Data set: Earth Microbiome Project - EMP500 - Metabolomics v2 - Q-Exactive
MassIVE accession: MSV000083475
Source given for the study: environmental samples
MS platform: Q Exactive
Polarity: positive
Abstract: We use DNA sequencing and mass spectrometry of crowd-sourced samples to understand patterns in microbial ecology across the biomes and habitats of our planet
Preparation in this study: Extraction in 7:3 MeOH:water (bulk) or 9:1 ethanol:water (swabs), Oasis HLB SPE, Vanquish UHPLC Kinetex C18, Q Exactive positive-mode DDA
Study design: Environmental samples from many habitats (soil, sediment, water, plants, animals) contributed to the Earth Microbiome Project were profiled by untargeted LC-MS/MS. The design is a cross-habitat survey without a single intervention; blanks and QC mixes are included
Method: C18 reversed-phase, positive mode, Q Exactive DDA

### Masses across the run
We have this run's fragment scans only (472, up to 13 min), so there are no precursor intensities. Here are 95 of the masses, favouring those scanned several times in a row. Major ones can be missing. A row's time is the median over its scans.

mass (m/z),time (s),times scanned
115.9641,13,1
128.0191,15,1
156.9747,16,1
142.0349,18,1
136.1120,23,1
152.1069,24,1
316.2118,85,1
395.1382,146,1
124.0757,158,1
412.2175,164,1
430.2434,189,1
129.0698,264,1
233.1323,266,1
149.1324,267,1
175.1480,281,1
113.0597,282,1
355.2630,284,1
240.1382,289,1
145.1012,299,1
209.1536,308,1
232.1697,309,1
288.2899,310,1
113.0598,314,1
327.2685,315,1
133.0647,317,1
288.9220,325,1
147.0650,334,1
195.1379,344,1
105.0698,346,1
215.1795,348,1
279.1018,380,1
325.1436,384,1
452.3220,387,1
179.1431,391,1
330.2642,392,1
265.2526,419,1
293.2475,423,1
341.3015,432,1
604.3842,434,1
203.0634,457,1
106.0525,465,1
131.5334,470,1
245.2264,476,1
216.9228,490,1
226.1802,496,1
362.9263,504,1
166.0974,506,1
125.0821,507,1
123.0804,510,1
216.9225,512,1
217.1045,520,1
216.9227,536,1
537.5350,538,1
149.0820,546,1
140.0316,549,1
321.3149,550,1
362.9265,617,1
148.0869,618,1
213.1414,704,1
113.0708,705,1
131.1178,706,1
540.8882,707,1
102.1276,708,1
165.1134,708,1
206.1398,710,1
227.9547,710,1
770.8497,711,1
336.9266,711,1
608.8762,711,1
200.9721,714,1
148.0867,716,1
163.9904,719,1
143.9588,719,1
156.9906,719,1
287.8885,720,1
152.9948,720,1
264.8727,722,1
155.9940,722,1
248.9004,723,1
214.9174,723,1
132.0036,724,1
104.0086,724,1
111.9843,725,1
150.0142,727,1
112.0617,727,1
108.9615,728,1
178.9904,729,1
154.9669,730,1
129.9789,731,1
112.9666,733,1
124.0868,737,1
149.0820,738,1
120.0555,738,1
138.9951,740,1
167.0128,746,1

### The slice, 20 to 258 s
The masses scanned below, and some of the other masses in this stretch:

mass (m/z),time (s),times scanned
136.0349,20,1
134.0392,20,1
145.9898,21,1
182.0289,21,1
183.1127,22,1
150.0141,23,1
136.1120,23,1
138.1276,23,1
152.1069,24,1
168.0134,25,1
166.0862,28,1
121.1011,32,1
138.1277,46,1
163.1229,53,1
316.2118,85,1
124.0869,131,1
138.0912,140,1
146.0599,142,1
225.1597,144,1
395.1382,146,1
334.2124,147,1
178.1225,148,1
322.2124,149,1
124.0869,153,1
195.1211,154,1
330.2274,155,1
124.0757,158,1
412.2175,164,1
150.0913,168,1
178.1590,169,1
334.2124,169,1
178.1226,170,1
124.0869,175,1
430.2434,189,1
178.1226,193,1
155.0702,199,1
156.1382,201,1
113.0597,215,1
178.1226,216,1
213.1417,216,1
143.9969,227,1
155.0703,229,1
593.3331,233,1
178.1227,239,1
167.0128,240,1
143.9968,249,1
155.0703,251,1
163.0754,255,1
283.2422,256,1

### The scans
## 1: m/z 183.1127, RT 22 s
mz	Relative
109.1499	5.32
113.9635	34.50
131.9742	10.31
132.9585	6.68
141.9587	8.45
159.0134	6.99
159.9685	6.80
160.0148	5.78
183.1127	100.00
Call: Tentative composition C9H15N2O2+.

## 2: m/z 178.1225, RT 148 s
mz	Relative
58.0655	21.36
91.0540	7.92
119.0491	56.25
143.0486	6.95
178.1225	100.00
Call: Composition C11H16NO+; not identified further. (p = 1.00). Likely class: Benzene and substituted derivatives.
Ranked candidates for C11H16NO [M]+:
  0.34 (3-formylphenyl)methyl-trimethylazanium, C[N+](C)(C)Cc1cccc(C=O)c1
  0.27 (2-formylphenyl)methyl-trimethylazanium, C[N+](C)(C)Cc1ccccc1C=O
  0.16 trimethyl(phenacyl)azanium, C[N+](C)(C)CC(=O)c1ccccc1
  0.04 (4-formylphenyl)methyl-trimethylazanium, C[N+](C)(C)Cc1ccc(C=O)cc1
  0.19 not listed
Peak assignments:
  178.1225 = C11H16NO+ (precursor)
  119.0491 = C8H7O+ (loss of C3H9N)
  91.0540 = C7H7+ (loss of C4H9NO)
  58.0655 = C3H8N+

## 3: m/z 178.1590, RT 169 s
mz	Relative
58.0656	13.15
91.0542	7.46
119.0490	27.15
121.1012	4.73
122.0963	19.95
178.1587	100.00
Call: Composition C12H20N+; not identified further. (p = 1.00).
Peak assignments:
  178.1587 = C12H20N+ (precursor)
  122.0963 = C8H12N+ (loss of C4H8)
  121.1012 = C9H13+ (loss of C3H7N)
  91.0542 = C7H7+ (loss of C5H13N)
  58.0656 = C3H8N+

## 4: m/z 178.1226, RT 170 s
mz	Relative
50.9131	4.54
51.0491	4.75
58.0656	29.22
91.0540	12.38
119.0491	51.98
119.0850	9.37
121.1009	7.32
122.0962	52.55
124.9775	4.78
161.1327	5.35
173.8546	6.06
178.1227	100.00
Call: Composition C11H16NO+; not identified further. (p = 1.00).
Ranked candidates:
  0.23 4-[2-(methylamino)propyl]benzaldehyde, CNC(C)Cc1ccc(C=O)cc1 as [M+H]+
  0.04 trimethyl(phenacyl)azanium, C[N+](C)(C)CC(=O)c1ccccc1 as [M]+
  0.73 not listed
Peak assignments:
  178.1227 = C11H16NO+ (precursor)
  122.0962 = C8H12N+ (loss of C3H4O)
  121.1009 = C9H13+ (loss of C2H3NO)
  119.0850 = C9H11+ (loss of C2H5NO)
  119.0491 = C8H7O+ (loss of C3H9N)
  91.0540 = C7H7+ (loss of C4H9NO)
  58.0656 = C3H8N+

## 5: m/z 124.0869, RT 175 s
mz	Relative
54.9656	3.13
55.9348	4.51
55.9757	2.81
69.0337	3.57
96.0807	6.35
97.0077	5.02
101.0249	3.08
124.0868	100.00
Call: Tentative composition C6H10N3+.

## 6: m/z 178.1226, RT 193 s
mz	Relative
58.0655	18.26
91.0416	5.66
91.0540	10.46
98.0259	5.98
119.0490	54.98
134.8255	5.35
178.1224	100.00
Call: Composition C11H16NO+; not identified further. (p = 1.00).
Ranked candidates for C11H16NO [M]+:
  0.34 (3-formylphenyl)methyl-trimethylazanium, C[N+](C)(C)Cc1cccc(C=O)c1
  0.27 (2-formylphenyl)methyl-trimethylazanium, C[N+](C)(C)Cc1ccccc1C=O
  0.16 trimethyl(phenacyl)azanium, C[N+](C)(C)CC(=O)c1ccccc1
  0.04 (4-formylphenyl)methyl-trimethylazanium, C[N+](C)(C)Cc1ccc(C=O)cc1
  0.19 not listed
Peak assignments:
  178.1224 = C11H16NO+ (precursor)
  119.0490 = C8H7O+ (loss of C3H9N)
  91.0540 = C7H7+ (loss of C4H9NO)
  91.0416 = C6H5N+•
  58.0655 = C3H8N+

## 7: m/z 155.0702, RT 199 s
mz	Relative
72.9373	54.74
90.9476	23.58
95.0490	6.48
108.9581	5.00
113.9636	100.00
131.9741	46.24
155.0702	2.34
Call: Composition C8H11O3+; not identified further. Some main peaks are unassigned, so the spectrum may be mixed.

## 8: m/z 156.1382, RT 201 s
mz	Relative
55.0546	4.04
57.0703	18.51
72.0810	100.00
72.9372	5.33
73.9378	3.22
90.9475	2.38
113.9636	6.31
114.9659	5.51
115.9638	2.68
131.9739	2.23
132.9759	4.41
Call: C9H18NO+; most likely C9H17NO as [M+H]+. No structure assigned. (p = 0.72).
Peak assignments:
  72.0810 = C4H10N+ (loss of C5H8O)
  57.0703 = C4H9+ (loss of C5H9NO)
  55.0546 = C4H7+

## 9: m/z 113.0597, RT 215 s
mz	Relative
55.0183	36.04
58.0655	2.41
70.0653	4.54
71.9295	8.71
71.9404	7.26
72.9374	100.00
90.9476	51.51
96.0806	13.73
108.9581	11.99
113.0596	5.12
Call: Composition C6H9O2+; not identified further. A better scan would help confirm this. Some main peaks are unassigned, so the spectrum may be mixed.

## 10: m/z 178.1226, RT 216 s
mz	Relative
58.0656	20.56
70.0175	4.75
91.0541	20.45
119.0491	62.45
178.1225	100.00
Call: Composition C11H16NO+; not identified further. (p = 1.00). Likely class: Benzene and substituted derivatives.
Ranked candidates for C11H16NO [M]+:
  0.34 (3-formylphenyl)methyl-trimethylazanium, C[N+](C)(C)Cc1cccc(C=O)c1
  0.27 (2-formylphenyl)methyl-trimethylazanium, C[N+](C)(C)Cc1ccccc1C=O
  0.16 trimethyl(phenacyl)azanium, C[N+](C)(C)CC(=O)c1ccccc1
  0.04 (4-formylphenyl)methyl-trimethylazanium, C[N+](C)(C)Cc1ccc(C=O)cc1
  0.19 not listed
Peak assignments:
  178.1225 = C11H16NO+ (precursor)
  119.0491 = C8H7O+ (loss of C3H9N)
  91.0541 = C7H7+ (loss of C4H9NO)
  58.0656 = C3H8N+

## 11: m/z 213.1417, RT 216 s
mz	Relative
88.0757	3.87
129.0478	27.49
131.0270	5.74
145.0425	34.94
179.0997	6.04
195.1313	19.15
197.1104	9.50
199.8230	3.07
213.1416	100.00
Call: Neutral losses: H2O to 195.1313.

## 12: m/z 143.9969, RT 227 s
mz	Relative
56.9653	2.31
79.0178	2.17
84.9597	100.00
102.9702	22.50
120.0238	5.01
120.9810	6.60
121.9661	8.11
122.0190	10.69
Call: Reads as inorganic or metal-containing ion. (p = 0.80)

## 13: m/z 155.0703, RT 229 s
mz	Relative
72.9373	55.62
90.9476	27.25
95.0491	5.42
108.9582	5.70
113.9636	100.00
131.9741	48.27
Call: Composition C8H11O3+; not identified further. Some main peaks are unassigned, so the spectrum may be mixed.

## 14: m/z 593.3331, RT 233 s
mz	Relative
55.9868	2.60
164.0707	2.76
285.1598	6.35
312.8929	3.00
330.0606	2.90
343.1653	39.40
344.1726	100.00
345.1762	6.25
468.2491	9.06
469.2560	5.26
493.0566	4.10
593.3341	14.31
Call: C33H45N4O6+; most likely C33H44N4O6 as [M+H]+. No structure assigned. (p = 0.74). Likely class: Tetrapyrroles and derivatives.
Ranked candidates for C33H44N4O6 [M+H]+:
  0.16 CCC1=C(C)C(Cc2[nH]c(C=C3N=C(CC4NC(=O)C(C)C4CC)C(C)=C3CCC(=O)O)c(CCC(=O)O)c2C)NC1=O (in silico)
  0.84 not listed
Peak assignments:
  593.3341 = C33H45N4O6+ (precursor)
  468.2491 = C26H34N3O5+
  344.1726 = C19H24N2O4+•
  343.1653 = C19H23N2O4+
  285.1598 = C17H21N2O2+

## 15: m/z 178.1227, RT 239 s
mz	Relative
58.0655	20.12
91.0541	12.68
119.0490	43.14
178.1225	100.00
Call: Composition C11H16NO+; not identified further. (p = 1.00). Likely class: Benzene and substituted derivatives.
Ranked candidates for C11H16NO [M]+:
  0.34 (3-formylphenyl)methyl-trimethylazanium, C[N+](C)(C)Cc1cccc(C=O)c1
  0.27 (2-formylphenyl)methyl-trimethylazanium, C[N+](C)(C)Cc1ccccc1C=O
  0.16 trimethyl(phenacyl)azanium, C[N+](C)(C)CC(=O)c1ccccc1
  0.04 (4-formylphenyl)methyl-trimethylazanium, C[N+](C)(C)Cc1ccc(C=O)cc1
  0.19 not listed
Peak assignments:
  178.1225 = C11H16NO+ (precursor)
  119.0490 = C8H7O+ (loss of C3H9N)
  91.0541 = C7H7+ (loss of C4H9NO)
  58.0655 = C3H8N+

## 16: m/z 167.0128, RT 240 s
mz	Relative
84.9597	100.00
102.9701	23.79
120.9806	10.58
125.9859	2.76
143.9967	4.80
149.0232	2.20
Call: Reads as inorganic or metal-containing ion. (p = 0.80)

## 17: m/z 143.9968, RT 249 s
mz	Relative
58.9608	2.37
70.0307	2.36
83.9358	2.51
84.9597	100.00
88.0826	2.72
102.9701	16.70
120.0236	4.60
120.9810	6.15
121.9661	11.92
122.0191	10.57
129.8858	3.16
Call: Reads as inorganic or metal-containing ion. (p = 0.80)

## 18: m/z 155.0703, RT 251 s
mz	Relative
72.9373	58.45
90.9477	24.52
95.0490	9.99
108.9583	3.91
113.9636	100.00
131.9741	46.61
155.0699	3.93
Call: Composition C8H11O3+; not identified further. Some main peaks are unassigned, so the spectrum may be mixed.

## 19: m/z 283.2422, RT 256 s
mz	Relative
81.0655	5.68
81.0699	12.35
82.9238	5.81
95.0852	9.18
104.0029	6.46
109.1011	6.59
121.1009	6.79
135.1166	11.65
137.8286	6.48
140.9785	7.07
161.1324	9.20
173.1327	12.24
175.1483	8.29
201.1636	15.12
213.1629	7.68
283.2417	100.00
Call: Tentative composition C21H31+. (p = 0.75).
Peak assignments:
  283.2417 = C21H31+ (precursor)
  213.1629 = C16H21+ (loss of C5H10)
  201.1636 = C15H21+ (loss of C6H10)
  175.1483 = C13H19+
  173.1327 = C13H17+
  161.1324 = C12H17+
  135.1166 = C10H15+
  121.1009 = C9H13+
  109.1011 = C8H13+
  95.0852 = C7H11+
  81.0699 = C6H9+

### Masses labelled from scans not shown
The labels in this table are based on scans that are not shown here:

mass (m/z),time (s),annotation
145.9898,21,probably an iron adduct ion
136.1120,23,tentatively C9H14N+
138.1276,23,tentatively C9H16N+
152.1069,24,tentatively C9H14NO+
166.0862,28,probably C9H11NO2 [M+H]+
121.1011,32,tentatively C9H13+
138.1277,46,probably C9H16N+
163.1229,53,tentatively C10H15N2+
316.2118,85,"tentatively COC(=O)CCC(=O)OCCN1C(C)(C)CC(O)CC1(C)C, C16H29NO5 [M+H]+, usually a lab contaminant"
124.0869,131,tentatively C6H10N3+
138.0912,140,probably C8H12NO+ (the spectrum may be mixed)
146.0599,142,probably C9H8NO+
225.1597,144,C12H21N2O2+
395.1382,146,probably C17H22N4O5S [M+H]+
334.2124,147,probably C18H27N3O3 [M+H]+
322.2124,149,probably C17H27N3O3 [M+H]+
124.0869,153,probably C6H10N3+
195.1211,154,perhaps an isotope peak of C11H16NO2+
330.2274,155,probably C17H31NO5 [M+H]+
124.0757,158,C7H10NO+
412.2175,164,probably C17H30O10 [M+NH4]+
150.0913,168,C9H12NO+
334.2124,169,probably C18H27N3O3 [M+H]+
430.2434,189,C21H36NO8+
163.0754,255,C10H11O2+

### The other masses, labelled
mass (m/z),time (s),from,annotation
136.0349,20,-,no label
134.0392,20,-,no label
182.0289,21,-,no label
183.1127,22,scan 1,tentatively C9H15N2O2+
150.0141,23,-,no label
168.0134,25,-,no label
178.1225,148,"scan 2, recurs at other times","C11H16NO+ (perhaps background, or a peak's tail)"
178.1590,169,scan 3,C12H20N+
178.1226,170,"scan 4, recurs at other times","C11H16NO+ (perhaps background, or a peak's tail)"
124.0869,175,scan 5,tentatively C6H10N3+
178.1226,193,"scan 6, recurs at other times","C11H16NO+ (perhaps background, or a peak's tail)"
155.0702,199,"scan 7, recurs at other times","probably C8H11O3+ (the spectrum may be mixed) (perhaps background, or a peak's tail)"
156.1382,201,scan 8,probably C9H17NO [M+H]+
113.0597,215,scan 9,probably C6H9O2+ (the spectrum may be mixed)
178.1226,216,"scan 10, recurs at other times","C11H16NO+ (perhaps background, or a peak's tail)"
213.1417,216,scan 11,no label
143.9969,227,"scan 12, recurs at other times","probably an inorganic or metal-containing ion (perhaps background, or a peak's tail)"
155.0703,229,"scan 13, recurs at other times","probably C8H11O3+ (the spectrum may be mixed) (perhaps background, or a peak's tail)"
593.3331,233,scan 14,probably C33H44N4O6 [M+H]+
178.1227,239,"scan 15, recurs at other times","C11H16NO+ (perhaps background, or a peak's tail)"
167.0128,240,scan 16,probably an inorganic or metal-containing ion
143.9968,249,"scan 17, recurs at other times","probably an inorganic or metal-containing ion (perhaps background, or a peak's tail)"
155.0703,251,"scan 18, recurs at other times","probably C8H11O3+ (the spectrum may be mixed) (perhaps background, or a peak's tail)"
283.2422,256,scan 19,tentatively C21H31+